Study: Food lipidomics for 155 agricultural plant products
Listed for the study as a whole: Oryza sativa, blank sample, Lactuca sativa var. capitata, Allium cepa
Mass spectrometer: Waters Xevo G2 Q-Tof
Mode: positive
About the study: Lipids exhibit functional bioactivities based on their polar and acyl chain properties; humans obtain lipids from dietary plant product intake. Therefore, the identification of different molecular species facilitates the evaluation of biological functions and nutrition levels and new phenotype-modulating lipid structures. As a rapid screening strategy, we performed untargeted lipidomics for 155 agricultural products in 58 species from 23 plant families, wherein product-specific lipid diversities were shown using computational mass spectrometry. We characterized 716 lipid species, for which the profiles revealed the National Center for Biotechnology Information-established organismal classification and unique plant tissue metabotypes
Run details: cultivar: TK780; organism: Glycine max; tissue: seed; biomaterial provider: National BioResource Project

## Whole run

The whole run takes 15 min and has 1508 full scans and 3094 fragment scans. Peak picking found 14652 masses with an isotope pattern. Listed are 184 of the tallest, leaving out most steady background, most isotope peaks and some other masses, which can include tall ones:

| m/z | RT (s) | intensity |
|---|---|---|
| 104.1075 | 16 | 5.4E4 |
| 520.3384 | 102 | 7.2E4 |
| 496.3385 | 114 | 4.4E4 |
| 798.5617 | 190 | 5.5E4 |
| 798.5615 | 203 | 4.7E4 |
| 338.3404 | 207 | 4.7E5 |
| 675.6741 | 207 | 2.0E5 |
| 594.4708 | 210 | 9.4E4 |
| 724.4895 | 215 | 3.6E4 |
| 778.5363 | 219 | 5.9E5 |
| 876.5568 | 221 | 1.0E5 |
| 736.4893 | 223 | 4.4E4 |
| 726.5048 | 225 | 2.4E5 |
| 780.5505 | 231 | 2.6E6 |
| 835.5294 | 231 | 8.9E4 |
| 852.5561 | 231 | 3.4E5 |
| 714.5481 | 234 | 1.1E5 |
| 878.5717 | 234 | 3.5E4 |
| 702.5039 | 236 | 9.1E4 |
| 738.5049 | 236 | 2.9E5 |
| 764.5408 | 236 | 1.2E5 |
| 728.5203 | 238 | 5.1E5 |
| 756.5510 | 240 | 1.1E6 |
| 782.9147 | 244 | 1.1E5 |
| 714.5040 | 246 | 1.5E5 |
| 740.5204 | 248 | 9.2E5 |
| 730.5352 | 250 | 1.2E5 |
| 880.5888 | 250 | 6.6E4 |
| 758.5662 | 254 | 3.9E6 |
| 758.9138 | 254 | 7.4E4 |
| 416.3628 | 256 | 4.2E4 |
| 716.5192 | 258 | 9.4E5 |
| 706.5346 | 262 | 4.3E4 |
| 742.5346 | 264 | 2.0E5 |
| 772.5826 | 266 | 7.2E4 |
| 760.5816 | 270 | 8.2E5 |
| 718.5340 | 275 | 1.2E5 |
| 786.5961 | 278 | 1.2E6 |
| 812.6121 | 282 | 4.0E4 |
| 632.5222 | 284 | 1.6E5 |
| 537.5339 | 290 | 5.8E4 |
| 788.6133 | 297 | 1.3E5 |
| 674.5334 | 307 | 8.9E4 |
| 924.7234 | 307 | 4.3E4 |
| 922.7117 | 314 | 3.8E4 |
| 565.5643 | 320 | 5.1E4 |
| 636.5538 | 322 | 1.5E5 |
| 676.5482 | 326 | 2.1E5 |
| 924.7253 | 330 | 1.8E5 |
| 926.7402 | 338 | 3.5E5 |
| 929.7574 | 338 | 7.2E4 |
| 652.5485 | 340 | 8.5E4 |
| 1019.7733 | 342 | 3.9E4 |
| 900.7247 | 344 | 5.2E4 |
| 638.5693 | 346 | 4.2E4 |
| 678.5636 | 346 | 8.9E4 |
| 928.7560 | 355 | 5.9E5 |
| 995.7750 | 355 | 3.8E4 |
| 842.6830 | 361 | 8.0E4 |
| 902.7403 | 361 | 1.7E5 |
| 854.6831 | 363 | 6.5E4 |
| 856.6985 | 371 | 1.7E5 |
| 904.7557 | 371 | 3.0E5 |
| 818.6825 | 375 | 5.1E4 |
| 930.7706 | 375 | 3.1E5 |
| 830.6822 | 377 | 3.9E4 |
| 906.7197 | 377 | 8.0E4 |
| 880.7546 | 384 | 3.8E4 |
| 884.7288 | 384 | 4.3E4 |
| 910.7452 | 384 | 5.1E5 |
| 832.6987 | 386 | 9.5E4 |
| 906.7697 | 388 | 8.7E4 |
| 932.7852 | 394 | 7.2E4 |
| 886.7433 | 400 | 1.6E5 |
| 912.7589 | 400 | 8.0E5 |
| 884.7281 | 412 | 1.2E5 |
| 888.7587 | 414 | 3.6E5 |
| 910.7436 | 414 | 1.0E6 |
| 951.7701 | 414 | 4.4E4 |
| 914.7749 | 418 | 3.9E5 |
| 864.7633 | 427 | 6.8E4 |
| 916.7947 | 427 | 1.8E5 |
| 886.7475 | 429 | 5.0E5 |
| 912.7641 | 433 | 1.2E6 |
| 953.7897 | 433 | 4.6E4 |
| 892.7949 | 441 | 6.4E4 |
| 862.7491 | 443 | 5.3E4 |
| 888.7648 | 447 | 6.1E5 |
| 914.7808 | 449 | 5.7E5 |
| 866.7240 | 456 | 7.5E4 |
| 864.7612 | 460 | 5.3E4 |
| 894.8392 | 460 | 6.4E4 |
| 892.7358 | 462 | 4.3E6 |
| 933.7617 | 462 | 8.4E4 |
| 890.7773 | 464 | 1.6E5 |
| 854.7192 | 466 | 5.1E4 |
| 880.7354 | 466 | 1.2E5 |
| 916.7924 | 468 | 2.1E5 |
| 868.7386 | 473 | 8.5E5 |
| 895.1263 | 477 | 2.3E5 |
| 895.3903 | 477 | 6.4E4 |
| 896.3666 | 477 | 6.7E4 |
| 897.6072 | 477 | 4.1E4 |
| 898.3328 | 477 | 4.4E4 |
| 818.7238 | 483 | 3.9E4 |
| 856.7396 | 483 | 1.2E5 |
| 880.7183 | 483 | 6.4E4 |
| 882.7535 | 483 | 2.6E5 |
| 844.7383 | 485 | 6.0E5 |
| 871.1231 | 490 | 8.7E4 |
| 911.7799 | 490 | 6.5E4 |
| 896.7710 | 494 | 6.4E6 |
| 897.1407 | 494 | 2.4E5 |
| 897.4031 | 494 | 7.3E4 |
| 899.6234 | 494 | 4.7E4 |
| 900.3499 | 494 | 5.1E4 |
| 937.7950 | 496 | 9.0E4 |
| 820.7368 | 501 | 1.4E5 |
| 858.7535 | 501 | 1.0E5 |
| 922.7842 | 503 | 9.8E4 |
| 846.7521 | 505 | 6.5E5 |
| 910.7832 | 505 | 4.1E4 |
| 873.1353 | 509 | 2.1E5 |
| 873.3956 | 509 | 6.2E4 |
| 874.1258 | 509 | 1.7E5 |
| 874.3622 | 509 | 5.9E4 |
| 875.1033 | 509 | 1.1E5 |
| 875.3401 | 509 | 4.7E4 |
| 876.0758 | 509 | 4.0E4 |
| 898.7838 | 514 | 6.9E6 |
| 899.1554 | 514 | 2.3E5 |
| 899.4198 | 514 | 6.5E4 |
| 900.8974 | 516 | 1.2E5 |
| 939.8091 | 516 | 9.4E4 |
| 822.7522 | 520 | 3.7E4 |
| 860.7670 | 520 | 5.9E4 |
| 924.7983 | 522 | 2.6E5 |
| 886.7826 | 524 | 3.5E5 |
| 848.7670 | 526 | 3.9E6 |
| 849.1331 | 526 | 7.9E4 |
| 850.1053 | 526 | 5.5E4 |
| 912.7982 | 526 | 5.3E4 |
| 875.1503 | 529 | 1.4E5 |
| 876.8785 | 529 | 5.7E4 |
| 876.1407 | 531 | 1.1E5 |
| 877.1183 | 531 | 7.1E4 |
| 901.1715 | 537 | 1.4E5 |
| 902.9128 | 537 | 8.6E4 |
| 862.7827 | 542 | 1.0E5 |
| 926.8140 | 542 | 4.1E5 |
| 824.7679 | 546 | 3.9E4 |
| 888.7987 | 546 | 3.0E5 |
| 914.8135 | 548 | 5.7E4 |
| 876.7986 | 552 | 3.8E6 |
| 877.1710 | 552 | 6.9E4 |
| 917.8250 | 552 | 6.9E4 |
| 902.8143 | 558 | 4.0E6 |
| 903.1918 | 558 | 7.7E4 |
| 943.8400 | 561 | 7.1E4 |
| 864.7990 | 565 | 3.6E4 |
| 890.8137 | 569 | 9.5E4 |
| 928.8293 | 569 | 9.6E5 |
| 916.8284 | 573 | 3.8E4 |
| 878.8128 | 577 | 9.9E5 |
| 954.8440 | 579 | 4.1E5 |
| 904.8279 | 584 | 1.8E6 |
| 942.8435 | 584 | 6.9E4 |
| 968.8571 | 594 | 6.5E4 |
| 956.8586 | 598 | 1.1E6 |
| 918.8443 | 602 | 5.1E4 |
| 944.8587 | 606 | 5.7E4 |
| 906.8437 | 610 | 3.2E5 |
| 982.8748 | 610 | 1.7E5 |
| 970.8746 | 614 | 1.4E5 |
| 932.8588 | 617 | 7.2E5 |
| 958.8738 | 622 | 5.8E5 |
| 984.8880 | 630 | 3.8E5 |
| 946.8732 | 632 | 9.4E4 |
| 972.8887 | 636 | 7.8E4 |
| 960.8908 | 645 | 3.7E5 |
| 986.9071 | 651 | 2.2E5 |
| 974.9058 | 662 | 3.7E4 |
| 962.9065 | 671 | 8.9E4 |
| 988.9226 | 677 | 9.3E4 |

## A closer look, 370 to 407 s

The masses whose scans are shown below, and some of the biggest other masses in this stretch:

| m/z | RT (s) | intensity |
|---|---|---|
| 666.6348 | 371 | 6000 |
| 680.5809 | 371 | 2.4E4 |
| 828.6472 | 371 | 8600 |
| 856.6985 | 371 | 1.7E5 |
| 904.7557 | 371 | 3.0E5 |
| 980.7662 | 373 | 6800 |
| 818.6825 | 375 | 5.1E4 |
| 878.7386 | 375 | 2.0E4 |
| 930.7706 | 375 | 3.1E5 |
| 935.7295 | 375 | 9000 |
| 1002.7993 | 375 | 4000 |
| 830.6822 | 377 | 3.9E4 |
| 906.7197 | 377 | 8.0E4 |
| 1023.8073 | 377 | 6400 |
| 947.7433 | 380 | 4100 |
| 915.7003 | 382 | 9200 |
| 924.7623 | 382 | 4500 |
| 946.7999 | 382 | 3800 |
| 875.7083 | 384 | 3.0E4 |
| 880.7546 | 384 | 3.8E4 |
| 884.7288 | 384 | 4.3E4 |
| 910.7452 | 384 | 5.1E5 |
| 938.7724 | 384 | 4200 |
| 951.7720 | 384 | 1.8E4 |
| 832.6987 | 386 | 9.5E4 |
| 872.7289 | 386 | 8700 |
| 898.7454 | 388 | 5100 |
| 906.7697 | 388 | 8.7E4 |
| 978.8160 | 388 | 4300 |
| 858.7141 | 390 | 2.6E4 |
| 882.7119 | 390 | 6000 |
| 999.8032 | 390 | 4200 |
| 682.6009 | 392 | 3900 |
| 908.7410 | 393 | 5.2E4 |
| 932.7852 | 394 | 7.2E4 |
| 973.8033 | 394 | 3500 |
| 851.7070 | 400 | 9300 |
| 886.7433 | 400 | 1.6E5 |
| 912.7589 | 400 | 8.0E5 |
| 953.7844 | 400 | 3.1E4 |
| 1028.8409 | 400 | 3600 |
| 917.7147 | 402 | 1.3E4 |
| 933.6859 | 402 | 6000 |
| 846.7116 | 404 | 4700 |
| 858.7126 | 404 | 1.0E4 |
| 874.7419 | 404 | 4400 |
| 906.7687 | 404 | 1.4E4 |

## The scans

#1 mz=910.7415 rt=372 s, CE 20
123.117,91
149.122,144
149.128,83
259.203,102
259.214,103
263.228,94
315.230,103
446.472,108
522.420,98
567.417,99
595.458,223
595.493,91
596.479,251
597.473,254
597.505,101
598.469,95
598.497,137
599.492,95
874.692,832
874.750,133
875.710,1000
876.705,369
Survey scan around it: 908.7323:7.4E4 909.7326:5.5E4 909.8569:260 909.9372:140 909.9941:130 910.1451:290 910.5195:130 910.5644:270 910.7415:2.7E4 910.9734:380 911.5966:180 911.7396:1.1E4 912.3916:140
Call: Ion formula probably C57H98NO7+. What was isolated is the M+2 isotope of that ion. Estimated probability 0.78.

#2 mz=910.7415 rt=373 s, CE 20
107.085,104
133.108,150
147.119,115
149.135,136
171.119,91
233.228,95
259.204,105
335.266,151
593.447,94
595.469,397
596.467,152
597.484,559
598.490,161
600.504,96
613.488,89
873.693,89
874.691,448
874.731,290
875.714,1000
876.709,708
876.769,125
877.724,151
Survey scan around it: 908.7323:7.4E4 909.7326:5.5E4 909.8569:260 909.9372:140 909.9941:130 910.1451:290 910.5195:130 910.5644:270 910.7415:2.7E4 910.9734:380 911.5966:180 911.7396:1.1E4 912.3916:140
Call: Ion formula probably C57H98NO7+. What was isolated is the M+2 isotope of that ion. Estimated probability 0.75.

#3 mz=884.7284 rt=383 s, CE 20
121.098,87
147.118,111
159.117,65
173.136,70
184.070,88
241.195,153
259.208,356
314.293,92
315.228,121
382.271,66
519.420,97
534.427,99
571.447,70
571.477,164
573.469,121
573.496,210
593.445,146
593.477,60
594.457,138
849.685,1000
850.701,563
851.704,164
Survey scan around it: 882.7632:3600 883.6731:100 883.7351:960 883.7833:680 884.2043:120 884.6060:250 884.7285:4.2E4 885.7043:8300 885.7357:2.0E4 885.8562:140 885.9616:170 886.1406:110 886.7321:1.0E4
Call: Ion formula probably C55H98NO7+. A better scan would help confirm this.

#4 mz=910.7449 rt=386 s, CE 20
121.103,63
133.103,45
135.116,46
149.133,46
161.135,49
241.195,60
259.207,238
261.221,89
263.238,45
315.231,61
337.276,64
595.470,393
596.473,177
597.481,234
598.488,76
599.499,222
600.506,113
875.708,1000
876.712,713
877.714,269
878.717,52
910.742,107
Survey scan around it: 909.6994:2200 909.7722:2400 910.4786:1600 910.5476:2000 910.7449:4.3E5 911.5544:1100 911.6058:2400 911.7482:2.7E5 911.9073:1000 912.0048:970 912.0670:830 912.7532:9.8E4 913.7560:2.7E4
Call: Ion formula C57H100NO7+; adduct and structure open. Estimated probability 0.99. Class: Glycerolipids.
Peaks: m/z 910.742 precursor | m/z 876.712 C56H94NO6+ | m/z 875.708 C57H95O6+ (loss of H2O + NH3) | m/z 595.470 C39H63O4+ | m/z 337.276 C21H37O3+ | m/z 315.231 C21H31O2+ | m/z 263.238 C18H31O+ | m/z 261.221 C18H29O+ | m/z 259.207 C18H27O+ | m/z 241.195 C18H25+ | m/z 149.133 C11H17+ | m/z 135.116 C10H15+

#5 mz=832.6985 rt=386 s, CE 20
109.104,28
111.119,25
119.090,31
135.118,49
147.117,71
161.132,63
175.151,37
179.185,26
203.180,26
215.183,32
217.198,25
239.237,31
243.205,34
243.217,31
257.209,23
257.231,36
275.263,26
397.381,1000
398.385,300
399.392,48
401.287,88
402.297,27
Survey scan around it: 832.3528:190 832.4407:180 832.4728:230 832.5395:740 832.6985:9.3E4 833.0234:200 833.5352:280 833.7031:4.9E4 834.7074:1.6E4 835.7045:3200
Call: Sitoindoside I, C51H90O7, [M+NH4]+, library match (level 2). SMILES CCCCCCCCCCCCCCCC(=O)OCC1OC(OC2CCC3(C)C(=CCC4C3CCC3(C)C(C(C)CCC(CC)C(C)C)CCC43)C2)C(O)C(O)C1O Branching and double-bond position are not determined by this spectrum.
Peaks: m/z 401.287 C22H41O6+ | m/z 397.381 C29H49+ | m/z 239.237 C16H31O+ | m/z 203.180 C15H23+ | m/z 161.132 C12H17+ | m/z 147.117 C11H15+

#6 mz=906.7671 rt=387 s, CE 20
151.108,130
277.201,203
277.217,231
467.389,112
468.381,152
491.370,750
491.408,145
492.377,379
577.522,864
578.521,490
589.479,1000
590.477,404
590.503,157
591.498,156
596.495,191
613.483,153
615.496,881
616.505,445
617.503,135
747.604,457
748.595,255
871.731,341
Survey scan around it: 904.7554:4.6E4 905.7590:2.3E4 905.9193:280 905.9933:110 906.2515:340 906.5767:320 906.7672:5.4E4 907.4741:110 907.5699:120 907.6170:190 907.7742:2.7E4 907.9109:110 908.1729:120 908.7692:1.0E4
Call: Ion formula C55H104NO8+; adduct and structure open. Estimated probability 0.97.
Peaks: m/z 747.604 C45H81NO7+• | m/z 617.503 C38H67NO5+• | m/z 616.505 C39H68O5+• | m/z 591.498 C37H67O5+ | m/z 590.503 C33H68NO7+ | m/z 590.477 C36H64NO5+ | m/z 589.479 C37H65O5+ | m/z 577.522 C37H69O4+ | m/z 492.377 C37H48+• | m/z 491.408 C31H55O4+ | m/z 467.389 C32H51O2+ | m/z 277.217 C18H29O2+ | m/z 277.201 C14H29O5+

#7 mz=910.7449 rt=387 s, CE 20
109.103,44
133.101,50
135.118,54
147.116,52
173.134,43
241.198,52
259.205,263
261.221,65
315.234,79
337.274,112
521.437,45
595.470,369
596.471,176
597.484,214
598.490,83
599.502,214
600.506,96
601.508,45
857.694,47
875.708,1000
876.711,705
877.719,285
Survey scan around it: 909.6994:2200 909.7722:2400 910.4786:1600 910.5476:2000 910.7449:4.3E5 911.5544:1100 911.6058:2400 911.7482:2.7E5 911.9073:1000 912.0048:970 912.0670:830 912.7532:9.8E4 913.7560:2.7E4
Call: Ion formula C57H100NO7+; adduct and structure open. Estimated probability 0.99.
Peaks: m/z 877.719 C56H95NO6+• | m/z 876.711 C56H94NO6+ | m/z 875.708 C57H95O6+ (loss of H2O + NH3) | m/z 599.502 C39H67O4+ | m/z 595.470 C39H63O4+ | m/z 521.437 C36H57O2+ | m/z 337.274 C21H37O3+ | m/z 261.221 C18H29O+ | m/z 259.205 C18H27O+ | m/z 147.116 C11H15+ | m/z 133.101 C10H13+

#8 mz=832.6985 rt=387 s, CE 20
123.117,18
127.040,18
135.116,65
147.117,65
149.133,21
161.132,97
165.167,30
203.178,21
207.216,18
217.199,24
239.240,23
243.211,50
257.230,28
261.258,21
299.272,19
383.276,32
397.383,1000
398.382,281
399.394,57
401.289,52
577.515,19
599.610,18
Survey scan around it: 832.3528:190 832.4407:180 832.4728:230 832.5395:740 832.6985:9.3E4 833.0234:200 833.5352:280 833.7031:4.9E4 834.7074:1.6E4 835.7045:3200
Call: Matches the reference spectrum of Sitoindoside I. Formula C51H90O7, ion [M+NH4]+, structure CCCCCCCCCCCCCCCC(=O)OCC1OC(OC2CCC3(C)C(=CCC4C3CCC3(C)C(C(C)CCC(CC)C(C)C)CCC43)C2)C(O)C(O)C1O. Chain isomers are possible.
Peaks: m/z 401.289 C22H41O6+ | m/z 397.383 C29H49+ | m/z 299.272 C22H35+ | m/z 261.258 C19H33+ | m/z 243.211 C18H27+ | m/z 203.178 C15H23+ | m/z 161.132 C12H17+ | m/z 149.133 C11H17+ | m/z 147.117 C11H15+ | m/z 135.116 C10H15+ | m/z 127.040 C6H7O3+ | m/z 123.117 C9H15+

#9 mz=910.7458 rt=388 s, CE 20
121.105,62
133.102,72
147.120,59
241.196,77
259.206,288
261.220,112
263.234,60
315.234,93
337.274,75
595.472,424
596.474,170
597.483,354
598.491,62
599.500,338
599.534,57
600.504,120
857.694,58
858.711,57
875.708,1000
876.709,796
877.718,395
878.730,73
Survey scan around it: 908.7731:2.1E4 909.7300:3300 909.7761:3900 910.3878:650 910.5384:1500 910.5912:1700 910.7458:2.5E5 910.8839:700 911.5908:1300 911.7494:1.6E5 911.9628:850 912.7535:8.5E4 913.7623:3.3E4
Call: Ion formula C57H100NO7+; adduct and structure open. Estimated probability 0.99. Class: Glycerolipids.
Peaks: m/z 877.718 C56H95NO6+• | m/z 876.709 C56H94NO6+ | m/z 875.708 C57H95O6+ (loss of H2O + NH3) | m/z 599.500 C39H67O4+ | m/z 595.472 C39H63O4+ | m/z 337.274 C21H37O3+ | m/z 315.234 C21H31O2+ | m/z 259.206 C18H27O+ | m/z 241.196 C18H25+ | m/z 133.102 C10H13+

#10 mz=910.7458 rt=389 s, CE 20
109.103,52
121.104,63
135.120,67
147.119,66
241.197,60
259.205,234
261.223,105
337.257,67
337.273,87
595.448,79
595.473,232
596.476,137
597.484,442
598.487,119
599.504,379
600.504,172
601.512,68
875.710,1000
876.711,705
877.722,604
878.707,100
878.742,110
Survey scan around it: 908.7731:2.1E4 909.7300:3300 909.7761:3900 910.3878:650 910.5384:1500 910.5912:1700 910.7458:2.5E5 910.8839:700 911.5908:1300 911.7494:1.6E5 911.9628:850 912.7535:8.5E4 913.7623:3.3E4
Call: Ion formula C57H100NO7+; adduct and structure open. Estimated probability 0.99.
Peaks: m/z 876.711 C56H94NO6+ | m/z 875.710 C57H95O6+ (loss of H2O + NH3) | m/z 599.504 C39H67O4+ | m/z 595.473 C39H63O4+ | m/z 337.273 C21H37O3+ | m/z 337.257 C17H37O6+ | m/z 259.205 C18H27O+

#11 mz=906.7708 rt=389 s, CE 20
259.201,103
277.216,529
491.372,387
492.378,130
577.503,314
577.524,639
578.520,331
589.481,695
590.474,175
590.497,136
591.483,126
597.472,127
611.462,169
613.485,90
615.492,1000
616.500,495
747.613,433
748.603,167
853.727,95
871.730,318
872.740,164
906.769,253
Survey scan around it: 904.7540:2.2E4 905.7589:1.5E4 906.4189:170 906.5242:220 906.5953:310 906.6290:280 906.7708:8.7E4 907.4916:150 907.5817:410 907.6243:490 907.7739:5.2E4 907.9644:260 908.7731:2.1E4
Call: Ion formula C55H104NO8+; adduct and structure open.

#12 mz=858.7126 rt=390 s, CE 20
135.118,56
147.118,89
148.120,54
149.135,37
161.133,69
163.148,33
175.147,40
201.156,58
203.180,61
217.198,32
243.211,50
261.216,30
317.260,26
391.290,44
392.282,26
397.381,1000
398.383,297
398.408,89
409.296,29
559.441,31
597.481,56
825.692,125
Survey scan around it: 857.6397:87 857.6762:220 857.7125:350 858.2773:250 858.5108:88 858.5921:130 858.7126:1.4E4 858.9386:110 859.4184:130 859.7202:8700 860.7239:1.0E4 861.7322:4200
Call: [M+NH4]+ of C53H92O7; probably Sitoindoside II, CCCCCCCCC=CCCCCCCCC(=O)OCC1OC(OC2CCC3(C)C(=CCC4C3CCC3(C)C(C(C)CCC(CC)C(C)C)CCC43)C2)C(O)C(O)C1O or a near isomer. Estimated probability 0.76. Class: Steroids and steroid derivatives.
Candidates for C53H92O7 [M+NH4]+, with the chance of each: Sitoindoside II, CCCCCCCCC=CCCCCCCCC(=O)OCC1OC(OC2CCC3(C)C(=CCC4C3CCC3(C)C(C(C)CCC(CC)C(C)C)CCC43)C2)C(O)C(O)C1O 0.47 | CCCCCCCCCC=CCCCCCCCC(=O)OCC1OC(OC2CCC3(C)C(=CCC4C3CCC3(C)C(C(C)CCC(C)C(C)C)CCC43)C2)C(O)C(O)C1O 0.04 | CCCCCCCCCCCCCCCCCCC(=O)OCC1OC(OC2CCC3(C)C(=CCC4C3CCC3(C)C(C(C)C=CC(C)C(C)C)CCC43)C2)C(O)C(O)C1O 0.03 | something else 0.46
Peaks: m/z 397.381 C29H49+ | m/z 243.211 C18H27+ | m/z 203.180 C15H23+ | m/z 161.133 C12H17+ | m/z 147.118 C11H15+

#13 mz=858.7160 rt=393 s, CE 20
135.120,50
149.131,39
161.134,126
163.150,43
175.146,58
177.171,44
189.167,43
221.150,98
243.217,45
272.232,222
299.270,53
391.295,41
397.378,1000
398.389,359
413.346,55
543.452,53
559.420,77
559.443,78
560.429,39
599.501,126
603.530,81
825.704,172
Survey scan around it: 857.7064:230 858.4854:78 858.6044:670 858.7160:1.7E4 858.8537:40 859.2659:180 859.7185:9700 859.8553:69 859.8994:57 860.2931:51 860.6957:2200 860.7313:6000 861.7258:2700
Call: Ion formula probably C53H96NO7+. A better scan would help confirm this. Much of the strong signal is not assigned to this ion.

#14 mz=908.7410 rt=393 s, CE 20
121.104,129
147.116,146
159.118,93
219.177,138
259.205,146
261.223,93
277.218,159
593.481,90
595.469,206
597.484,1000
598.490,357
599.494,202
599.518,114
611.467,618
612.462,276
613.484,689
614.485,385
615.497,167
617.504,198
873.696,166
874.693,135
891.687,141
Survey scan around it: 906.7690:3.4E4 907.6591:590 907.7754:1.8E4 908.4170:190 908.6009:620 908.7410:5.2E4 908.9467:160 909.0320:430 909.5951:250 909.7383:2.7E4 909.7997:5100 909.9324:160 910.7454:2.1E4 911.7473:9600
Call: By mass alone: 159.118 C12H15+, 147.116 C11H15+.

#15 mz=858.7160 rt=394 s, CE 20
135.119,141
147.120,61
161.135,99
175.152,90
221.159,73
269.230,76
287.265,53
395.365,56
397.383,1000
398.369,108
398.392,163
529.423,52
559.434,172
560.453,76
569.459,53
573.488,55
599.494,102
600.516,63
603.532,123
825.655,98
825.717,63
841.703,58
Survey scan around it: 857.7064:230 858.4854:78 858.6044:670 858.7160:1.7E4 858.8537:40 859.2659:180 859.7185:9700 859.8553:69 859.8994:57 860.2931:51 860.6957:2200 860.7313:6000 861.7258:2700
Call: [M+NH4]+ of C53H92O7; probably Sitoindoside II, CCCCCCCCC=CCCCCCCCC(=O)OCC1OC(OC2CCC3(C)C(=CCC4C3CCC3(C)C(C(C)CCC(CC)C(C)C)CCC43)C2)C(O)C(O)C1O or a near isomer. Estimated probability 0.76.
Candidates for C53H92O7 [M+NH4]+, with the chance of each: Sitoindoside II, CCCCCCCCC=CCCCCCCCC(=O)OCC1OC(OC2CCC3(C)C(=CCC4C3CCC3(C)C(C(C)CCC(CC)C(C)C)CCC43)C2)C(O)C(O)C1O 0.47 | C=C(C)C(CC)CCC(C)C1CCC2C3CC=C4CC(OC5OC(COC(=O)CCCCCCCCCCCCCCCCC)C(O)C(O)C5O)CCC4(C)C3CCC12C 0.07 | CCCCCCCCCC=CCCCCCCCC(=O)OCC1OC(OC2CCC3(C)C(=CCC4C3CCC3(C)C(C(C)CCC(C)C(C)C)CCC43)C2)C(O)C(O)C1O 0.04 | CC=C(CCC(C)C1CCC2C3CC=C4CC(OC5OC(COC(=O)CCCCCCCCCCCCCCCCC)C(O)C(O)C5O)CCC4(C)C3CCC12C)C(C)C 0.04 | CCCCCCCCCCCCCCCCCCC(=O)OCC1OC(OC2CCC3(C)C(=CCC4C3CCC3(C)C(C(C)C=CC(C)C(C)C)CCC43)C2)C(O)C(O)C1O 0.04 | something else 0.34
Peaks: m/z 603.532 C39H71O4+ | m/z 599.494 C38H65NO4+• | m/z 573.488 C37H65O4+ | m/z 569.459 C37H61O4+ | m/z 560.453 C31H62NO7+ | m/z 559.434 C35H59O5+ | m/z 529.423 C34H57O4+ | m/z 398.392 C29H50+• | m/z 397.383 C29H49+ | m/z 395.365 C29H47+

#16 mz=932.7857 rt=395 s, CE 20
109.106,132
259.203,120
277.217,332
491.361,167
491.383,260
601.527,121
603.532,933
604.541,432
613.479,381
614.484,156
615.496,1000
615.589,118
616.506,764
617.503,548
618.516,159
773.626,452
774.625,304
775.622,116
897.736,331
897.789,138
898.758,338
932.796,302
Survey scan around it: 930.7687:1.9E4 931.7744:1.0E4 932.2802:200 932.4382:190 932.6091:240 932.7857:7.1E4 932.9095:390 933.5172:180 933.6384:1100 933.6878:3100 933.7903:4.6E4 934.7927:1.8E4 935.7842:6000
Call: Ion formula probably C57H106NO8+. Estimated probability 0.80.
Peaks: m/z 932.796 precursor | m/z 898.758 C57H102O7+• | m/z 774.625 C47H84NO7+ | m/z 773.626 C48H85O7+ | m/z 617.503 C38H67NO5+• | m/z 616.506 C39H68O5+• | m/z 615.589 C38H79O5+ | m/z 615.496 C39H67O5+ | m/z 604.541 C39H72O4+• | m/z 603.532 C39H71O4+ | m/z 277.217 C18H29O2+

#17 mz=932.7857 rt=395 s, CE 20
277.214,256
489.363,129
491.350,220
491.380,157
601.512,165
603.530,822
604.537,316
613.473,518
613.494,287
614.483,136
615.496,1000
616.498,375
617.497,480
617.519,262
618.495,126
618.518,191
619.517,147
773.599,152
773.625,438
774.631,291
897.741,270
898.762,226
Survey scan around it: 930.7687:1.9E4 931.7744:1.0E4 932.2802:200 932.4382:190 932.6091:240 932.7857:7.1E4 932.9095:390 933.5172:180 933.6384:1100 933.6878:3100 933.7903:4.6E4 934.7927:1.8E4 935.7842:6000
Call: Ion formula probably C57H106NO8+. Estimated probability 0.76.
Peaks: m/z 898.762 C57H102O7+• | m/z 773.625 C48H85O7+ | m/z 618.518 C39H70O5+• | m/z 618.495 C34H68NO8+ | m/z 617.497 C35H69O8+ | m/z 615.496 C39H67O5+ | m/z 491.350 C33H47O3+ | m/z 489.363 C33H47NO2+•

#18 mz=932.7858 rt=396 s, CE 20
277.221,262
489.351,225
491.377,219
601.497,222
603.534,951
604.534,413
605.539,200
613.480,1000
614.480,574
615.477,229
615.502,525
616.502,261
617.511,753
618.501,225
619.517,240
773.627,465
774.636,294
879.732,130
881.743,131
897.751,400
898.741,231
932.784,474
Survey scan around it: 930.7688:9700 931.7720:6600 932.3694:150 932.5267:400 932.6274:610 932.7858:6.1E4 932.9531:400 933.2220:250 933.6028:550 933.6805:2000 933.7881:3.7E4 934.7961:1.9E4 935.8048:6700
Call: Ion formula probably C57H106NO8+. Estimated probability 0.76.
Peaks: m/z 932.784 precursor | m/z 897.751 C57H101O7+ (loss of H2O + NH3) | m/z 881.743 C56H99NO6+• | m/z 774.636 C48H86O7+• | m/z 773.627 C48H85O7+ | m/z 617.511 C39H69O5+ | m/z 615.502 C39H67O5+ | m/z 603.534 C39H71O4+ | m/z 491.377 C33H49NO2+• | m/z 489.351 C37H45+

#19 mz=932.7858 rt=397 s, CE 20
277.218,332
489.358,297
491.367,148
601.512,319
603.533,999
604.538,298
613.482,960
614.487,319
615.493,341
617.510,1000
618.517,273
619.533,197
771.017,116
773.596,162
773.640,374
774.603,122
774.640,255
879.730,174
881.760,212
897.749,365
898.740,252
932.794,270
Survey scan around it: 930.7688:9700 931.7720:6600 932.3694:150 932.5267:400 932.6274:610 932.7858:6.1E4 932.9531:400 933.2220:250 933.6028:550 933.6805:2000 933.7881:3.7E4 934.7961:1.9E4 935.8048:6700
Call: Ion formula probably C57H106NO8+. A better scan would help confirm this.

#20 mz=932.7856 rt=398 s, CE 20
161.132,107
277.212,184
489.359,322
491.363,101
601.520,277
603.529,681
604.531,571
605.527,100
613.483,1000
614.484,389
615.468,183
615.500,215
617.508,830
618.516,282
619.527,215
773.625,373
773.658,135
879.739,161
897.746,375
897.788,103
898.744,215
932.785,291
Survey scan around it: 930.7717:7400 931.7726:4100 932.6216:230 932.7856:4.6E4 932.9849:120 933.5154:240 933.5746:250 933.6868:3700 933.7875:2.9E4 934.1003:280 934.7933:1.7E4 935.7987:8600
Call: Ion formula probably C57H106NO8+. A better scan would help confirm this.

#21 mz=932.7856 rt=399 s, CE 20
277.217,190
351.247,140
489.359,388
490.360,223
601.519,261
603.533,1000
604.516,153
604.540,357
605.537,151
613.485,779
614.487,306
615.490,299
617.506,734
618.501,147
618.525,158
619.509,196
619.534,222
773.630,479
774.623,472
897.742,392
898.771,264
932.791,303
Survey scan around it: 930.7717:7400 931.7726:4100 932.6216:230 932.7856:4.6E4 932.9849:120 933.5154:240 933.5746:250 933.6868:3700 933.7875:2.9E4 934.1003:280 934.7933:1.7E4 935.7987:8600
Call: Ion formula probably C57H106NO8+.

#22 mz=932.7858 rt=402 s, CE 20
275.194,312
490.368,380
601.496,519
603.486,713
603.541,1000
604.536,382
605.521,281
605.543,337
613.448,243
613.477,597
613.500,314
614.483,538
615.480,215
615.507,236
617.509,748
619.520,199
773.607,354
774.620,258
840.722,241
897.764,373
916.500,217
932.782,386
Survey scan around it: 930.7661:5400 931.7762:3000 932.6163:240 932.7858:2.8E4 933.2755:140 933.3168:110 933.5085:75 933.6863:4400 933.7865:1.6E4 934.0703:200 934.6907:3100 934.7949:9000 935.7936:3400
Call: Ion formula probably C57H106NO8+. A better scan would help confirm this.

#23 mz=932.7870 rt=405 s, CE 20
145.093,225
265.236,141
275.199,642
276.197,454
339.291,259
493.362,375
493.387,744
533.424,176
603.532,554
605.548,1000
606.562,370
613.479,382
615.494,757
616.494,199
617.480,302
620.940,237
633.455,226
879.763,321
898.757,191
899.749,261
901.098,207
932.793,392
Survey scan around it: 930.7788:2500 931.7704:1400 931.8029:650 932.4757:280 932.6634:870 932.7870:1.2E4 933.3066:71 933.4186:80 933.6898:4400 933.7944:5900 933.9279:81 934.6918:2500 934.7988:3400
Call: Ion formula probably C57H106NO8+. A better scan would help confirm this. Estimated probability 0.75.
Peaks: m/z 932.793 precursor | m/z 898.757 C57H102O7+• | m/z 879.763 C54H103O8+ (loss of C3H3N) | m/z 617.480 C38H65O6+ | m/z 616.494 C38H66NO5+ | m/z 605.548 C39H73O4+ | m/z 603.532 C39H71O4+ | m/z 493.387 C30H53O5+ | m/z 339.291 C21H39O3+ | m/z 276.197 C17H26NO2+

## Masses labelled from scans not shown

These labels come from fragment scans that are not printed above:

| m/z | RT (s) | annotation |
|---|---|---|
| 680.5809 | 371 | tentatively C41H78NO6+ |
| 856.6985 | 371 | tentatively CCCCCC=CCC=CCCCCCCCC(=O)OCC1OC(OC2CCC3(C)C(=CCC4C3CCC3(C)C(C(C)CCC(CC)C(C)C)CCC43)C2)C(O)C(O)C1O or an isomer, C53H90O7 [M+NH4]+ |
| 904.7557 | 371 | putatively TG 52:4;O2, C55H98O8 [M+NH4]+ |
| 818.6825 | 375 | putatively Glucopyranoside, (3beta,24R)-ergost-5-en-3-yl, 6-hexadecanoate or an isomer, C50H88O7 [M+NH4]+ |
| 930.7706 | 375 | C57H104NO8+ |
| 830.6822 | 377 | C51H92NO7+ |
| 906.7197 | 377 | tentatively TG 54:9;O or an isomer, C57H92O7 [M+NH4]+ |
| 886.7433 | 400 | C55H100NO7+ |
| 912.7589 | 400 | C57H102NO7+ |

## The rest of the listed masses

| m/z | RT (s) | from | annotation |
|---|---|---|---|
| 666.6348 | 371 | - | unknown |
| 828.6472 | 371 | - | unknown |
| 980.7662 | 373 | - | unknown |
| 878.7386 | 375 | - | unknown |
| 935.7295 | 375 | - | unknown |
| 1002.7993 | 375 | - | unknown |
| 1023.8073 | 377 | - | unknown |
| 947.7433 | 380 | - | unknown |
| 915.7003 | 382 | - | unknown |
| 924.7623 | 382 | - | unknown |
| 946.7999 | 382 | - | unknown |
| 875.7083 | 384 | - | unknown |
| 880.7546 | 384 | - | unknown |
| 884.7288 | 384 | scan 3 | tentatively C55H98NO7+ |
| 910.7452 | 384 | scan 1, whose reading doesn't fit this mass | unknown |
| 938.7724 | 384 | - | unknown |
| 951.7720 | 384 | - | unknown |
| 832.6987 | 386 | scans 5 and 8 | putatively Sitoindoside I or an isomer, C51H90O7 [M+NH4]+ |
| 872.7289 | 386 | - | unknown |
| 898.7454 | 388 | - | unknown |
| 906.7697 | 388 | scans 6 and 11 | C55H104NO8+ |
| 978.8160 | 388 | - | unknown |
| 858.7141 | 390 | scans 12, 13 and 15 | likely Sitoindoside II or an isomer, C53H92O7 [M+NH4]+ |
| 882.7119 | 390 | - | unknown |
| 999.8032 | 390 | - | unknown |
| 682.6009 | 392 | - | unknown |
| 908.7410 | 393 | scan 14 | unknown |
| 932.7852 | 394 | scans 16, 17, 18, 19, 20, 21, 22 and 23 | tentatively C57H106NO8+ |
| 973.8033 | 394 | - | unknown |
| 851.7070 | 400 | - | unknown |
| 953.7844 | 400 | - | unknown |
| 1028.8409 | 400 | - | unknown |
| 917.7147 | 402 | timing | probably [M+Na]+ of the molecule that gives 912.7589 (C57H98O7) |
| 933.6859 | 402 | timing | probably [M+K]+ of the molecule that gives 912.7589 (C57H98O7) |
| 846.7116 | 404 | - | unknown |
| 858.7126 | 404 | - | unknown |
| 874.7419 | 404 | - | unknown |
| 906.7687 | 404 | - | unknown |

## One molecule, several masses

- At 400 s, 3 masses probably come from one molecule, C57H98O7: 912.7589 [M+NH4]+, 917.7147 [M+Na]+ and 933.6859 [M+K]+.